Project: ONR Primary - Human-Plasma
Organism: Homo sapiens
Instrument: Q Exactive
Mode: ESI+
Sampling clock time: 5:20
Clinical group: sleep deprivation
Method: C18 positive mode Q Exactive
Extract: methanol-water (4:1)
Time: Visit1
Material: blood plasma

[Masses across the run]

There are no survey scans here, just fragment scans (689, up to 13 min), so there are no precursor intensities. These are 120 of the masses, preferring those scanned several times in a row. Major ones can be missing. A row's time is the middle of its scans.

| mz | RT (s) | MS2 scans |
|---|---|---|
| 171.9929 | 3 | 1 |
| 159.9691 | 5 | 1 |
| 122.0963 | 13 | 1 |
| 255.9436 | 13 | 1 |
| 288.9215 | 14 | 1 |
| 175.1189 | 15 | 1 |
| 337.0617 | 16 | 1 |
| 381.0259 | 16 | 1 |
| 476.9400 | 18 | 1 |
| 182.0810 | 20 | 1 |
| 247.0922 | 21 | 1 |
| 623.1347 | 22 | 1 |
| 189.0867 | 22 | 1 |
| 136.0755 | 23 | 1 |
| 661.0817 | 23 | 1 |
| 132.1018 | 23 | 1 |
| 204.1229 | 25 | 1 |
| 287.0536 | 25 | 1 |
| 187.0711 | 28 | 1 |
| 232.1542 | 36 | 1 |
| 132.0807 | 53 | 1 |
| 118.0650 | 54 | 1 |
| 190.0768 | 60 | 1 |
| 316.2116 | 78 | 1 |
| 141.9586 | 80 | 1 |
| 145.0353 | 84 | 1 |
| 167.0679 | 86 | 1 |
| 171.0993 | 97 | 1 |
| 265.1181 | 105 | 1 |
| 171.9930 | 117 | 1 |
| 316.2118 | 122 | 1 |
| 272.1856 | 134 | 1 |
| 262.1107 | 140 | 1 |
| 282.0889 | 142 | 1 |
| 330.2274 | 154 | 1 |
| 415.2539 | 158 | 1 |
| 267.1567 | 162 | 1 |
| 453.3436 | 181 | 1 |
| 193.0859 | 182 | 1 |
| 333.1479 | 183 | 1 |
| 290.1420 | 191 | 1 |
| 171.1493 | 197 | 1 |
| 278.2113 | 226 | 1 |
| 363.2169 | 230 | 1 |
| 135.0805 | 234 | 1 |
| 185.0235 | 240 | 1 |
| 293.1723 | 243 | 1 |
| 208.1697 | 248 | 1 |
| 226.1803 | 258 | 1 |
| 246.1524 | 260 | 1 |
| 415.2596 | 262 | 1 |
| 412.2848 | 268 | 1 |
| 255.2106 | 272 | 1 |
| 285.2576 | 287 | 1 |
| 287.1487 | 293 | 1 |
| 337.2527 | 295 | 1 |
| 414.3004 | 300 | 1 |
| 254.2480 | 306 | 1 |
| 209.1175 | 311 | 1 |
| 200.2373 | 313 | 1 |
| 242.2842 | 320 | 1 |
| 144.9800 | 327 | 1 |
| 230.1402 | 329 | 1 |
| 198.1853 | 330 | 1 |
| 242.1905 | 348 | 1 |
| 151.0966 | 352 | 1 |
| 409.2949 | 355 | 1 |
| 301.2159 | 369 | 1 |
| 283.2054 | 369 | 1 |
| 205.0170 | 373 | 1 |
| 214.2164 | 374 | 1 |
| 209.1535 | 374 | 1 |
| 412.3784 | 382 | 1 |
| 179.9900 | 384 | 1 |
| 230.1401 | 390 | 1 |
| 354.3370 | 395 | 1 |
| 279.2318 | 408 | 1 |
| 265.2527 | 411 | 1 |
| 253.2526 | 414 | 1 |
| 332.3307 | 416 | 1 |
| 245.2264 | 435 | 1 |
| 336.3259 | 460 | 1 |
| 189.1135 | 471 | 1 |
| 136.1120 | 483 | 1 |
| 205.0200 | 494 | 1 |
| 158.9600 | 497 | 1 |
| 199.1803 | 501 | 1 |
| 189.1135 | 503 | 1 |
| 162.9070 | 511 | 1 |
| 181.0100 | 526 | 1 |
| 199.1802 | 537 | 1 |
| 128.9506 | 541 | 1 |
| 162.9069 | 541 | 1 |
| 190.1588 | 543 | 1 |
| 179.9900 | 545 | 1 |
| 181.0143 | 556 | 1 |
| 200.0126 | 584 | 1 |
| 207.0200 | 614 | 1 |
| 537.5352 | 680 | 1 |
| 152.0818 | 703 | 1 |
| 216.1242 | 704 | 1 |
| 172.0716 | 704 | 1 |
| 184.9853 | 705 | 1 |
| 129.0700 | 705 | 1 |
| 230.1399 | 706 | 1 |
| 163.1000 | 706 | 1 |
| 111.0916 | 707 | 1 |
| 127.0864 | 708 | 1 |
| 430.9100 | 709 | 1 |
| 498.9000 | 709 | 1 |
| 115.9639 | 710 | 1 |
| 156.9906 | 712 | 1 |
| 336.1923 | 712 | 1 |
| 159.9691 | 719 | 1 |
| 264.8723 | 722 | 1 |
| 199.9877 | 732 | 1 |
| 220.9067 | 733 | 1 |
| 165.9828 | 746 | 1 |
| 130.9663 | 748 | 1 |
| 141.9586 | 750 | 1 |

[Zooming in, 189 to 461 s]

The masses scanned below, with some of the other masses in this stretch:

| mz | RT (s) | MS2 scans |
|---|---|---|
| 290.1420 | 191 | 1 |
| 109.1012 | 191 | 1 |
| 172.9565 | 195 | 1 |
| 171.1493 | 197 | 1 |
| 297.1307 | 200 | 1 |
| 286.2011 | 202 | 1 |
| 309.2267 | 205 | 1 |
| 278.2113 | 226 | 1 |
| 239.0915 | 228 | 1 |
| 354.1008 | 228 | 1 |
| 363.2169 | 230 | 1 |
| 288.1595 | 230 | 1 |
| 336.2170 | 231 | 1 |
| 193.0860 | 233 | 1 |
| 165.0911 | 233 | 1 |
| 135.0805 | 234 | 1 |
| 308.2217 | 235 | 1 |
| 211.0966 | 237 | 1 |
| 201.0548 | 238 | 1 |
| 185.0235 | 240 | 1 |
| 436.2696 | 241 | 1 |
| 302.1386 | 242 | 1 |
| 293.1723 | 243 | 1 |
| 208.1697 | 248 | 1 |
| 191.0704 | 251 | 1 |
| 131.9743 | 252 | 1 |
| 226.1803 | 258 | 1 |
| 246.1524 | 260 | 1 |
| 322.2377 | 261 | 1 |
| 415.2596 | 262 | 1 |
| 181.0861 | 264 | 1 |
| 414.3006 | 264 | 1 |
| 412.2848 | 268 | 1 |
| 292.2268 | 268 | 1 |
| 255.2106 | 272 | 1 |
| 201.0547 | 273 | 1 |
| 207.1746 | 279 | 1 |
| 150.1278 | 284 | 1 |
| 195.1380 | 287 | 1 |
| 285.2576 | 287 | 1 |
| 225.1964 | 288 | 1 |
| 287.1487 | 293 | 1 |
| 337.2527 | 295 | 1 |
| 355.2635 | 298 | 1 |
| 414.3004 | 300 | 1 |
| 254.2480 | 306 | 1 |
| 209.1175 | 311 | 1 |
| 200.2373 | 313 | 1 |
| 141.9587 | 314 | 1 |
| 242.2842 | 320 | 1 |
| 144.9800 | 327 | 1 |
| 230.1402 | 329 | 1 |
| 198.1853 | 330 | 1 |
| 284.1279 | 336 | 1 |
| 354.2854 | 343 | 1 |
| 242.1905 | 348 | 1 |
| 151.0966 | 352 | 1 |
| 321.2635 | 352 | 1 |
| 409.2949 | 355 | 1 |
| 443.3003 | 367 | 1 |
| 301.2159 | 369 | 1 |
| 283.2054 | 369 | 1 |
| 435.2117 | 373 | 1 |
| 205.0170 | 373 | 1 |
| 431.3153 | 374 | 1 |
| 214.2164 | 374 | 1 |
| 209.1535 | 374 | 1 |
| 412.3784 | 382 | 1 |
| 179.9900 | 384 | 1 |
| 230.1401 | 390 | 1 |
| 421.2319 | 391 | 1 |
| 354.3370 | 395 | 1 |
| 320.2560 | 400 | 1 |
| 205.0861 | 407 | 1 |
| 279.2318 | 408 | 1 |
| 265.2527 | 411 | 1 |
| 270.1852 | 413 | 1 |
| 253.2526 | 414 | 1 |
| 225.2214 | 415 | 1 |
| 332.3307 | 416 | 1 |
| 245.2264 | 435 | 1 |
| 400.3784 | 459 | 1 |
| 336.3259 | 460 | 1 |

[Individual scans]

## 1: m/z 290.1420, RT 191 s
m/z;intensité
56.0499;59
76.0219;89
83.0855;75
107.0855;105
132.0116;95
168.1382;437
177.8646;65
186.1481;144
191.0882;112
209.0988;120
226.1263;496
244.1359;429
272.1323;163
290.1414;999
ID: C13H24NO4S+; most likely C13H23NO4S as [M+H]+. No structure assigned. Estimated probability 0.93. Class: Carboxylic acids and derivatives.
Ranked candidates for C13H23NO4S [M+H]+: O=C(O)CCCCCCCCC1NC(C(=O)O)CS1 (in silico) (0.18); something else (0.82)
Assigned peaks: 56.0499 = C3H6N+; 76.0219 = C2H6NS+; 83.0855 = C6H11+; 107.0855 = C8H11+; 132.0116 = C4H6NO2S+; 168.1382 = C10H18NO+; 186.1481 = C10H20NO2+; 191.0882 = C12H15S+; 209.0988 = C12H17OS+; 226.1263 = C12H20NOS+ loss of CH2O2 + H2O; 244.1359 = C12H22NO2S+ loss of CH2O2; 272.1323 = C13H22NO3S+ loss of H2O; 290.1414 = precursor

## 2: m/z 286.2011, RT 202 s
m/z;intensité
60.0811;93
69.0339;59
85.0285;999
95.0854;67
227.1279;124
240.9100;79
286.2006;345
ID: [M+H]+ of CAR 8:1, C15H27NO4 (rule-based lipid annotation).
Assigned peaks: 60.0811 = C3H10N+; 69.0339 = C4H5O+; 85.0285 = C4H5O2+; 95.0854 = C7H11+; 227.1279 = C12H19O4+ loss of C3H9N; 286.2006 = precursor

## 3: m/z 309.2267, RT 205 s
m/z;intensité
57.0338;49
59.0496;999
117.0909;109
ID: C15H33O6+; most likely C15H32O6 as [M+H]+. No structure assigned. Estimated probability 1.00. Class: Organooxygen compounds.
Ranked candidates for C15H32O6 [M+H]+: PPG (5), CC(O)COC(C)COC(C)COC(C)COC(C)CO (0.28); CC(O)COCC(C)OC(C)COCC(C)OC(C)CO (0.08); CC(O)COC(C)COCC(C)OCC(C)OCC(C)O (0.04); OCCCOCCCOCCCOCCCOCCCO (0.03); something else (0.57)
Assigned peaks: 57.0338 = C3H5O+; 59.0496 = C3H7O+; 117.0909 = C6H13O2+

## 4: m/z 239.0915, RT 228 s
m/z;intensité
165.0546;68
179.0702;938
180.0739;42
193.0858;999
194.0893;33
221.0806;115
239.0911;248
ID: C12H15O5+; most likely C12H14O5 as [M+H]+. No structure assigned. Estimated probability 0.80.
Ranked candidates for C12H14O5 [M+H]+: 3-carboxy-4-methyl-5-propylene-2-furanpropanoic acid, CC=Cc1oc(CCC(=O)O)c(C(=O)O)c1C (0.30); 3,4-dimethyl-5-carboxyethyl-2-furanacrylic acid, Cc1c(C=CC(=O)O)oc(CCC(=O)O)c1C (0.05); something else (0.65)
Assigned peaks: 165.0546 = C9H9O3+ loss of C3H6O2; 179.0702 = C10H11O3+ loss of C2H4O2; 193.0858 = C11H13O3+ loss of CH2O2; 221.0806 = C12H13O4+ loss of H2O; 239.0911 = precursor

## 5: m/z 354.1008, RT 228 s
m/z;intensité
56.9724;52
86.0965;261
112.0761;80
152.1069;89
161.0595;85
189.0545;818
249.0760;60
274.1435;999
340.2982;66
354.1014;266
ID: C16H20NO6S+; most likely C16H19NO6S as [M+H]+. No structure assigned. Estimated probability 0.93.
Ranked candidates for C16H19NO6S [M+H]+: O=C(C=CC=Cc1ccc(OS(=O)(=O)O)c(O)c1)N1CCCCC1 (in silico) (0.08); O=C(C=CC=Cc1ccc(O)c(OS(=O)(=O)O)c1)N1CCCCC1 (in silico) (0.07); something else (0.85)
Assigned peaks: 86.0965 = C5H12N+; 112.0761 = C6H10NO+; 152.1069 = C9H14NO+; 161.0595 = C10H9O2+; 189.0545 = C11H9O3+; 249.0760 = C13H13O5+; 274.1435 = C16H20NO3+ loss of SO3; 354.1014 = precursor

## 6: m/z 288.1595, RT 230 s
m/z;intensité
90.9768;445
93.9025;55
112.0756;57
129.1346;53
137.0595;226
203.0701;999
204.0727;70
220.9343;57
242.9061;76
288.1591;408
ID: The ion is C17H22NO3+. Estimated probability 0.99.
Assigned peaks: 112.0756 = C6H10NO+; 137.0595 = C8H9O2+; 203.0701 = C12H11O3+ loss of C5H11N; 288.1591 = precursor

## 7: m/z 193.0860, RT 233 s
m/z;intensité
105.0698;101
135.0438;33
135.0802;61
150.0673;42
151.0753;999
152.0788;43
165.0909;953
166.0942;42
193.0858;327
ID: The ion is C11H13O3+. Estimated probability 1.00. Class: Phenylpropanoic acids.
Assigned peaks: 105.0698 = C8H9+ loss of C3H4O3; 135.0802 = C9H11O+ loss of C2H2O2; 151.0753 = C9H11O2+ loss of C2H2O; 165.0909 = C10H13O2+ loss of CO; 193.0858 = precursor

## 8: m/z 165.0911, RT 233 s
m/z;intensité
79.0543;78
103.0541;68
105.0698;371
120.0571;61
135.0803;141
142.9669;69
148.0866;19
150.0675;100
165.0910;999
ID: The ion is C10H13O2+. May be an in-source fragment. Estimated probability 1.00.
Assigned peaks: 79.0543 = C6H7+ loss of C4H6O2; 103.0541 = C8H7+ loss of C2H6O2; 105.0698 = C8H9+ loss of C2H4O2; 120.0571 = C8H8O+•; 135.0803 = C9H11O+ loss of CH2O; 150.0675 = C9H10O2+•; 165.0910 = precursor

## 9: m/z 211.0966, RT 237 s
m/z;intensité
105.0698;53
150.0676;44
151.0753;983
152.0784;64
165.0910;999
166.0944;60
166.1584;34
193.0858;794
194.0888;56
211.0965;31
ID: [M+H]+ of C11H14O4; a weak lead is 3-(3,5-dimethoxyphenyl)propanoic acid, COc1cc(CCC(=O)O)cc(OC)c1 or something close to it. Estimated probability 0.51. Class: Phenylpropanoic acids.
Ranked candidates for C11H14O4 [M+H]+: 3-(3,5-dimethoxyphenyl)propanoic acid, COc1cc(CCC(=O)O)cc(OC)c1 (0.38); something else (0.62)
Assigned peaks: 105.0698 = C8H9+; 151.0753 = C9H11O2+ loss of C2H4O2; 165.0910 = C10H13O2+ loss of CH2O2; 193.0858 = C11H13O3+ loss of H2O; 211.0965 = precursor

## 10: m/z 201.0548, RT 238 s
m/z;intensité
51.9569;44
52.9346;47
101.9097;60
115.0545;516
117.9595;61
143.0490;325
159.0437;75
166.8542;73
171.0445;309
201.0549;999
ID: The ion is C12H9O3+. Estimated probability 1.00. Class: Benzodioxoles.
Assigned peaks: 115.0545 = C9H7+ loss of C3H2O3; 143.0490 = C10H7O+ loss of C2H2O2; 159.0437 = C10H7O2+ loss of C2H2O; 171.0445 = C11H7O2+ loss of CH2O; 201.0549 = precursor

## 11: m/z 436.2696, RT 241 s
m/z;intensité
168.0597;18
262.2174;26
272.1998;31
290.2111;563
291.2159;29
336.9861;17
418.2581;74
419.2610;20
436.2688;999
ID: C24H38NO6+; most likely C24H37NO6 as [M+H]+. No structure assigned. Estimated probability 0.75.
Assigned peaks: 262.2174 = C17H28NO+; 272.1998 = C18H26NO+; 290.2111 = C18H28NO2+; 418.2581 = C24H36NO5+ loss of H2O; 436.2688 = precursor

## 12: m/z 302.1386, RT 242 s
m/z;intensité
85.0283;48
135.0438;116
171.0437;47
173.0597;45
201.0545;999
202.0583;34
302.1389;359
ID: The ion is C17H20NO4+. Estimated probability 1.00. Class: Benzodioxoles.
Assigned peaks: 85.0283 = C4H5O2+; 135.0438 = C8H7O2+; 171.0437 = C11H7O2+; 173.0597 = C11H9O2+; 201.0545 = C12H9O3+; 302.1389 = precursor

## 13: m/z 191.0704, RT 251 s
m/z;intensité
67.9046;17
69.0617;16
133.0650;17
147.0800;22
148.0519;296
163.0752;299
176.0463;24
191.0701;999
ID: The ion is C11H11O3+. Estimated probability 1.00. Class: Cinnamic acids and derivatives.
Assigned peaks: 133.0650 = C9H9O+ loss of C2H2O2; 147.0800 = C10H11O+ loss of CO2; 148.0519 = C9H8O2+•; 163.0752 = C10H11O2+ loss of CO; 191.0701 = precursor

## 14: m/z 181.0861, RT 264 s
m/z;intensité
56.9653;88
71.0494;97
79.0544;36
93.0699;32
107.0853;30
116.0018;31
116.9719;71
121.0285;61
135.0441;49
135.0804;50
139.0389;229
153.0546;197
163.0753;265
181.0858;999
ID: C10H13O3+; most likely C10H12O3 as [M+H]+. No structure assigned. Estimated probability 0.80.
Ranked candidates for C10H12O3 [M+H]+: 1-(2,4-Dihydroxyphenyl)-1-butanone, CCCC(=O)c1ccc(O)cc1O (0.07); 4-hydroxy-6-[(E)-pent-1-enyl]pyran-2-one, CCCC=Cc1cc(O)cc(=O)o1 (0.05); something else (0.88)
Assigned peaks: 71.0494 = C4H7O+; 79.0544 = C6H7+; 93.0699 = C7H9+ loss of C3H4O3; 107.0853 = C8H11+ loss of C2H2O3; 121.0285 = C7H5O2+ loss of C3H8O; 135.0441 = C8H7O2+ loss of C2H6O; 135.0804 = C9H11O+ loss of CH2O2; 139.0389 = C7H7O3+ loss of C3H6; 153.0546 = C8H9O3+ loss of C2H4; 163.0753 = C10H11O2+ loss of H2O; 181.0858 = precursor

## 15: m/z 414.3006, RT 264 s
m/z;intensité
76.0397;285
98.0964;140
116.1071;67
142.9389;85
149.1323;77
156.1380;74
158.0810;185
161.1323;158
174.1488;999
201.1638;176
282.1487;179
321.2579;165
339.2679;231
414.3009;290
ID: The ion is C26H40NO3+. Estimated probability 0.93.
Assigned peaks: 76.0397 = C2H6NO2+; 98.0964 = C6H12N+; 116.1071 = C6H14NO+; 149.1323 = C11H17+; 156.1380 = C9H18NO+; 158.0810 = C7H12NO3+; 161.1323 = C12H17+; 174.1488 = C9H20NO2+; 201.1638 = C15H21+; 321.2579 = C24H33+ loss of C2H7NO3; 339.2679 = C24H35O+ loss of C2H5NO2; 414.3009 = precursor

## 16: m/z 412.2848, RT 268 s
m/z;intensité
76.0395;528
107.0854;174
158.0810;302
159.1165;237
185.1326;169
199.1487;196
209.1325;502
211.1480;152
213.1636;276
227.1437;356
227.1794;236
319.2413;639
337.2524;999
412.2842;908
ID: The ion is C26H38NO3+. Estimated probability 0.99. Class: Steroids and steroid derivatives.
Assigned peaks: 76.0395 = C2H6NO2+; 107.0854 = C8H11+; 158.0810 = C7H12NO3+; 159.1165 = C12H15+; 185.1326 = C14H17+; 199.1487 = C15H19+; 209.1325 = C16H17+; 211.1480 = C16H19+; 213.1636 = C16H21+; 227.1437 = C16H19O+; 227.1794 = C17H23+; 319.2413 = C24H31+ loss of C2H7NO3; 337.2524 = C24H33O+ loss of C2H5NO2; 412.2842 = precursor

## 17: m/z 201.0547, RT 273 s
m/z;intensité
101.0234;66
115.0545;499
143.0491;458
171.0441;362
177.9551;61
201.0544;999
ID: The ion is C12H9O3+. Estimated probability 1.00. Class: Benzodioxoles.
Assigned peaks: 101.0234 = C4H5O3+; 115.0545 = C9H7+ loss of C3H2O3; 143.0491 = C10H7O+ loss of C2H2O2; 171.0441 = C11H7O2+ loss of CH2O; 201.0544 = precursor

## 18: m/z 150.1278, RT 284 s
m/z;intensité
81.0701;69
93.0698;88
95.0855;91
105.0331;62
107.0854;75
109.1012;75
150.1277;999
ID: The ion is C10H16N+. Estimated probability 1.00.
Assigned peaks: 81.0701 = C6H9+ loss of C4H7N; 93.0698 = C7H9+ loss of C3H7N; 95.0855 = C7H11+ loss of C3H5N; 107.0854 = C8H11+ loss of C2H5N; 109.1012 = C8H13+ loss of C2H3N; 150.1277 = precursor

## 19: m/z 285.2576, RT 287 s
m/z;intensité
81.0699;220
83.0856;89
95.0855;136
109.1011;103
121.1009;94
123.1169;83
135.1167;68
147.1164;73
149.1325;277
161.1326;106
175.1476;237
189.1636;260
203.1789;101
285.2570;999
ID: The ion is C21H33+. Estimated probability 1.00. Class: Steroids and steroid derivatives.
Ranked candidates: pregnanediol, CC(O)C1CCC2C3CCC4CC(O)CCC4(C)C3CCC12C as [M+H-2H2O]+ (0.45); 5alpha-pregnene-3beta-ol, C=CC1CCC2C3CCC4CC(O)CCC4(C)C3CCC12C as [M+H-H2O]+ (0.04); something else (0.51)
Assigned peaks: 81.0699 = C6H9+; 83.0856 = C6H11+; 95.0855 = C7H11+; 109.1011 = C8H13+; 121.1009 = C9H13+; 123.1169 = C9H15+; 135.1167 = C10H15+; 147.1164 = C11H15+; 149.1325 = C11H17+; 161.1326 = C12H17+; 175.1476 = C13H19+; 189.1636 = C14H21+ loss of C7H12; 203.1789 = C15H23+ loss of C6H10; 285.2570 = precursor

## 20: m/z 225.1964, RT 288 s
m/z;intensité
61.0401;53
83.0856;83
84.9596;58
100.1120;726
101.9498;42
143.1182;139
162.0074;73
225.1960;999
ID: C13H24N2O, seen as [M+H]+; assigned to Dicyclohexylurea, O=C(NC1CCCCC1)NC1CCCCC1. Estimated probability 0.96. Class: Organic carbonic acids and derivatives.
Ranked candidates for C13H24N2O [M+H]+: Dicyclohexylurea, O=C(NC1CCCCC1)NC1CCCCC1 (0.96); something else (0.04)
Assigned peaks: 83.0856 = C6H11+ (*C1CCCCC1); 100.1120 = C6H14N+ (*NC1CCCCC1); 143.1182 = C7H15N2O+ (*NC(=O)NC1CCCCC1); 225.1960 = precursor

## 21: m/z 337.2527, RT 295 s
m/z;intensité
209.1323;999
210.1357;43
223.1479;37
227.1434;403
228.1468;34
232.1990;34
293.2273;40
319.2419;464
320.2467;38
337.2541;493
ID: Ion formula probably C24H33O+. Estimated probability 0.84.
Assigned peaks: 209.1323 = C16H17+; 227.1434 = C16H19O+; 293.2273 = C22H29+ loss of C2H4O; 319.2419 = C24H31+ loss of H2O; 337.2541 = precursor

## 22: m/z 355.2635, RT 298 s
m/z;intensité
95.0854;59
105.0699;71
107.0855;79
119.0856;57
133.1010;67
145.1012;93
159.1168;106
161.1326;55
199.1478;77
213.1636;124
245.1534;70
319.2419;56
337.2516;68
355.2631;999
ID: The ion is C24H35O2+. Estimated probability 1.00. Class: Steroids and steroid derivatives.
Assigned peaks: 95.0854 = C7H11+; 105.0699 = C8H9+; 107.0855 = C8H11+; 119.0856 = C9H11+; 133.1010 = C10H13+; 145.1012 = C11H13+; 159.1168 = C12H15+; 161.1326 = C12H17+; 199.1478 = C15H19+; 213.1636 = C16H21+; 245.1534 = C16H21O2+; 319.2419 = C24H31+ loss of 2 H2O; 337.2516 = C24H33O+ loss of H2O; 355.2631 = precursor

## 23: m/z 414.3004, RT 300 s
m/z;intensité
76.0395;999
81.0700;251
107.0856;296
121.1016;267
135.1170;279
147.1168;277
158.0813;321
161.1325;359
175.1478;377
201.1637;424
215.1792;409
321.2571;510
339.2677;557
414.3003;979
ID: The ion is C26H40NO3+. Estimated probability 1.00. Class: Steroids and steroid derivatives.
Assigned peaks: 76.0395 = C2H6NO2+; 81.0700 = C6H9+; 107.0856 = C8H11+; 121.1016 = C9H13+; 135.1170 = C10H15+; 147.1168 = C11H15+; 158.0813 = C7H12NO3+; 161.1325 = C12H17+; 175.1478 = C13H19+; 201.1637 = C15H21+; 215.1792 = C16H23+; 321.2571 = C24H33+ loss of C2H7NO3; 339.2677 = C24H35O+ loss of C2H5NO2; 414.3003 = precursor

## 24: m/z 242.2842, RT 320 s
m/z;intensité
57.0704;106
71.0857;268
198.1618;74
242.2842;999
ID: The ion is C16H36N+. Estimated probability 1.00. Class: Organonitrogen compounds.
Assigned peaks: 57.0704 = C4H9+; 71.0857 = C5H11+; 242.2842 = precursor

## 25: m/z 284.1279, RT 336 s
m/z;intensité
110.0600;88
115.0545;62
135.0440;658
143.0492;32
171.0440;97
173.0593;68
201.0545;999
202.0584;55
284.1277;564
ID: The ion is C17H18NO3+. Estimated probability 1.00. Class: Benzodioxoles.
Assigned peaks: 110.0600 = C6H8NO+; 115.0545 = C9H7+; 135.0440 = C8H7O2+; 171.0440 = C11H7O2+; 173.0593 = C11H9O2+; 201.0545 = C12H9O3+ loss of C5H9N; 284.1277 = precursor

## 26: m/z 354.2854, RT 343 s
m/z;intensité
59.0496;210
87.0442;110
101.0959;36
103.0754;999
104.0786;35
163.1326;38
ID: C17H40NO6+; most likely C17H36O6 as [M+NH4]+. No structure assigned. Estimated probability 0.95. Class: Organooxygen compounds.
Ranked candidates for C17H36O6 [M+NH4]+: CCCCOCCOCCOCOCCOCCOCCCC (0.42); something else (0.58)
Assigned peaks: 59.0496 = C3H7O+; 87.0442 = C4H7O2+; 103.0754 = C5H11O2+

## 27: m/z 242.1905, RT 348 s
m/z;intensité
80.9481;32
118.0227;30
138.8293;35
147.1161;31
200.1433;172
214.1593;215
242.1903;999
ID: The ion is C17H24N+. Estimated probability 0.99.
Assigned peaks: 147.1161 = C11H15+ loss of C6H9N; 200.1433 = C14H18N+ loss of C3H6; 214.1593 = C15H20N+ loss of C2H4; 242.1903 = precursor

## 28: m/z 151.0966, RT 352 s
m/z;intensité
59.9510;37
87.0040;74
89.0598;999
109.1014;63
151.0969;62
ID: C6H15O4+; most likely C6H14O4 as [M+H]+. No structure assigned. Estimated probability 0.93.
Ranked candidates for C6H14O4 [M+H]+: Triethylene glycol, OCCOCCOCCO (0.46); something else (0.54)
Assigned peaks: 89.0598 = C4H9O2+ loss of C2H6O2; 151.0969 = precursor

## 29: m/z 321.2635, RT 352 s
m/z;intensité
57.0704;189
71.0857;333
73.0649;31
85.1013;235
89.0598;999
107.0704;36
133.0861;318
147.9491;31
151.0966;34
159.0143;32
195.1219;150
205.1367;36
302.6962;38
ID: C17H37O5+; most likely C17H36O5 as [M+H]+. No structure assigned. Estimated probability 0.99. Class: Organooxygen compounds.
Assigned peaks: 57.0704 = C4H9+; 71.0857 = C5H11+; 85.1013 = C6H13+; 195.1219 = C8H19O5+

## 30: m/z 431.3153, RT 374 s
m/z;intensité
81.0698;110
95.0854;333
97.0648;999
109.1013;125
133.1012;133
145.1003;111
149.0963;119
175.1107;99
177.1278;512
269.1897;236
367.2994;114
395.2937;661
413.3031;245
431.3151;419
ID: C27H42O4, [M+H]+: O=C(O)C(C)CCCC(C)C1CCC2C3C(O)CC4=CC(=O)CCC4(C)C3CCC12C or an isomer (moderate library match). The isomer CC(CCCC(C)C1CCC2C3C(O)C=C4CC(=O)CCC4(C)C3CCC12C)C(=O)O fits about as well. Class: Steroids and steroid derivatives.
Assigned peaks: 81.0698 = C6H9+; 95.0854 = C7H11+; 97.0648 = C6H9O+; 109.1013 = C8H13+; 133.1012 = C10H13+; 145.1003 = C11H13+; 149.0963 = C10H13O+; 175.1107 = C12H15O+; 177.1278 = C12H17O+; 269.1897 = C19H25O+; 367.2994 = C26H39O+ loss of CH2O2 + H2O; 395.2937 = C27H39O2+ loss of 2 H2O; 431.3151 = precursor

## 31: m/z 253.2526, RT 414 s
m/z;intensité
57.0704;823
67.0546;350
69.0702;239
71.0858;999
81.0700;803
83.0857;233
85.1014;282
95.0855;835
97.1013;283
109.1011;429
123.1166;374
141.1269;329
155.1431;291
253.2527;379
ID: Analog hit: stearic acid | CCCCCCCCCCCCCCCCCC(=O)O | [M+H-H2O]+ | delta -14.0157 | -CH2. Ion formula C17H33O+. The formula is firmer than the structure.
Assigned peaks: 57.0704 = C4H9+; 67.0546 = C5H7+; 69.0702 = C5H9+; 71.0858 = C5H11+; 81.0700 = C6H9+; 83.0857 = C6H11+; 85.1014 = C6H13+; 95.0855 = C7H11+; 97.1013 = C7H13+; 109.1011 = C8H13+; 123.1166 = C9H15+; 253.2527 = precursor

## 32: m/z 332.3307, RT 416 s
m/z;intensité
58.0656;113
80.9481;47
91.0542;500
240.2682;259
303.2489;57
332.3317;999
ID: Benzyl-dimethyl-tetradecylammonium, CCCCCCCCCCCCCC[N+](C)(C)Cc1ccccc1 or a close isomer (C23H42N, [M]+). Estimated probability 0.95. Class: Benzene and substituted derivatives.
Assigned peaks: 58.0656 = C3H8N+; 91.0542 = C7H7+; 240.2682 = C16H34N+ loss of C7H8; 332.3317 = precursor

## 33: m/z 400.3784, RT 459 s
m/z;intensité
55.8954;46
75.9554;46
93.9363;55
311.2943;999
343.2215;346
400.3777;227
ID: The ion is C24H50NO3+. Estimated probability 1.00.
Assigned peaks: 311.2943 = C20H39O2+ loss of C4H11NO; 400.3777 = precursor

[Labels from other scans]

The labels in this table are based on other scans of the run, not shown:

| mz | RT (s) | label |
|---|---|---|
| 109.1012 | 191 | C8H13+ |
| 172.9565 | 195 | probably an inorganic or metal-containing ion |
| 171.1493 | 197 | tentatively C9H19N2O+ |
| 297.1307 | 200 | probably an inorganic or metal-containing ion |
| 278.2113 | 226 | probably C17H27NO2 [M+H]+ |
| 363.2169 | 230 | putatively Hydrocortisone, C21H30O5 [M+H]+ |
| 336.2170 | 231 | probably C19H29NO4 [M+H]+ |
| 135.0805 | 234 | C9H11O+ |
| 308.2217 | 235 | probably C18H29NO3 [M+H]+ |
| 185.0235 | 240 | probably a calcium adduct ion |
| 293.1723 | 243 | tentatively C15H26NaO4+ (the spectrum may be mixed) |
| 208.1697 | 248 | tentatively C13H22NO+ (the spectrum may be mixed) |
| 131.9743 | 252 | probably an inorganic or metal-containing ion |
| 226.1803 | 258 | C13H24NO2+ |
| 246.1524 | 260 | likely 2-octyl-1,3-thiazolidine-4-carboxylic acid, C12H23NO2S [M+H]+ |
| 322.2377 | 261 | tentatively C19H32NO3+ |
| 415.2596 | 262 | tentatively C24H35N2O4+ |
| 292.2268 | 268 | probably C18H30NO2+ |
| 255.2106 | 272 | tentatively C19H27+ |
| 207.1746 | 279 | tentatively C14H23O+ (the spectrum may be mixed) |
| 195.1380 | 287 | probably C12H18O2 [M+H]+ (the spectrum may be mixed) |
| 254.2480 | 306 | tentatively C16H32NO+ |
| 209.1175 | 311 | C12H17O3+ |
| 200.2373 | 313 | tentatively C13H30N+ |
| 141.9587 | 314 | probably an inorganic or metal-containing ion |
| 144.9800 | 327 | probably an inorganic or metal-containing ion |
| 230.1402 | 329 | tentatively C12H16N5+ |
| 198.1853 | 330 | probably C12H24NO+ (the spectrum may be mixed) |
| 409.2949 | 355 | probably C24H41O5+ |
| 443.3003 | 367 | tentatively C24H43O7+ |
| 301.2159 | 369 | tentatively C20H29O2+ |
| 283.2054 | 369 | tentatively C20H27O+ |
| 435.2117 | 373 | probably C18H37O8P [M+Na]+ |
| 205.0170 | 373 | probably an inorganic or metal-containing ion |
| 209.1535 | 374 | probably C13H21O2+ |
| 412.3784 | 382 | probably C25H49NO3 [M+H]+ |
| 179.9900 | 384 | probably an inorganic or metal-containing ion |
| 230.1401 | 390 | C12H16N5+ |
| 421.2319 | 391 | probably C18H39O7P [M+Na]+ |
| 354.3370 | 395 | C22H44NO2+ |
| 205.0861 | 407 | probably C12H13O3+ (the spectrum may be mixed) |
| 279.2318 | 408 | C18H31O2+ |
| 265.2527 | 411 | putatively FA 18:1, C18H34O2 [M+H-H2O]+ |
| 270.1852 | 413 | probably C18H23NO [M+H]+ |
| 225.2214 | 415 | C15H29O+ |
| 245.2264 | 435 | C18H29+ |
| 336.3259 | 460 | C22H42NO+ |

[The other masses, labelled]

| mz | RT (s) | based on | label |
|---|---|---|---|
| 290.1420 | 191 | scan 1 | probably C13H23NO4S [M+H]+ |
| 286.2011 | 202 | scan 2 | CAR 8:1, C15H27NO4 [M+H]+ |
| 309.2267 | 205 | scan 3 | probably C15H32O6 [M+H]+ |
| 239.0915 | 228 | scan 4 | probably C12H14O5 [M+H]+ |
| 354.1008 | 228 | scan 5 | probably C16H19NO6S [M+H]+ |
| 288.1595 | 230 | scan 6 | C17H22NO3+ |
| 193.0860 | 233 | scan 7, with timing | probably [M+H-H2O]+ of the molecule that gives 211.0966 (tentatively 3-(3,5-dimethoxyphenyl)propanoic acid or an isomer) |
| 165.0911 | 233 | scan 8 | C10H13O2+ |
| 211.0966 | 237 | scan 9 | tentatively 3-(3,5-dimethoxyphenyl)propanoic acid or an isomer, C11H14O4 [M+H]+ |
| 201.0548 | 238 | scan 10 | C12H9O3+ |
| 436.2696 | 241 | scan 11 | probably C24H37NO6 [M+H]+ |
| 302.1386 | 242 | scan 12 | C17H20NO4+ |
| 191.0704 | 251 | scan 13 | C11H11O3+ |
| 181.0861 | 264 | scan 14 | probably C10H12O3 [M+H]+ |
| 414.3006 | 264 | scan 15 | C26H40NO3+ |
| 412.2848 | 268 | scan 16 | C26H38NO3+ |
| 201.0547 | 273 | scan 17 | C12H9O3+ |
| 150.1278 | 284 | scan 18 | C10H16N+ |
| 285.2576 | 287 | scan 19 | C21H33+ |
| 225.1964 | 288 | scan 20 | Dicyclohexylurea, C13H24N2O [M+H]+, usually a lab contaminant |
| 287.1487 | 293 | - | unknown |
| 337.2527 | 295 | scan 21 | tentatively C24H33O+ |
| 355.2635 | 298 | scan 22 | C24H35O2+ |
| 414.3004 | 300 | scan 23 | C26H40NO3+ |
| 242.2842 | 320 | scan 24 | C16H36N+ |
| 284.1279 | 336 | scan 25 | C17H18NO3+ |
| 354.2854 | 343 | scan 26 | probably C17H36O6 [M+NH4]+ |
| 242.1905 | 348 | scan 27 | C17H24N+ |
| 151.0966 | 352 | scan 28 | probably C6H14O4 [M+H]+ |
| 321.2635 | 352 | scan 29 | probably C17H36O5 [M+H]+ |
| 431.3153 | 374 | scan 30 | tentatively CC(CCCC(C)C1CCC2C3C(O)CC4=CC(=O)CCC4(C)C3CCC12C)C(=O)O or an isomer, C27H42O4 [M+H]+ |
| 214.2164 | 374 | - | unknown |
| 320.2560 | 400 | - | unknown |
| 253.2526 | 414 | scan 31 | C17H33O+ |
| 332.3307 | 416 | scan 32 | Benzyl-dimethyl-tetradecylammonium or an isomer, C23H42N [M]+, usually a lab contaminant |
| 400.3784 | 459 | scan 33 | C24H50NO3+ |

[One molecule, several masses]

- At 237 s, 2 masses probably come from one molecule, tentatively 3-(3,5-dimethoxyphenyl)propanoic acid or an isomer (C11H14O4): 211.0966 [M+H]+ and 193.0860 [M+H-H2O]+.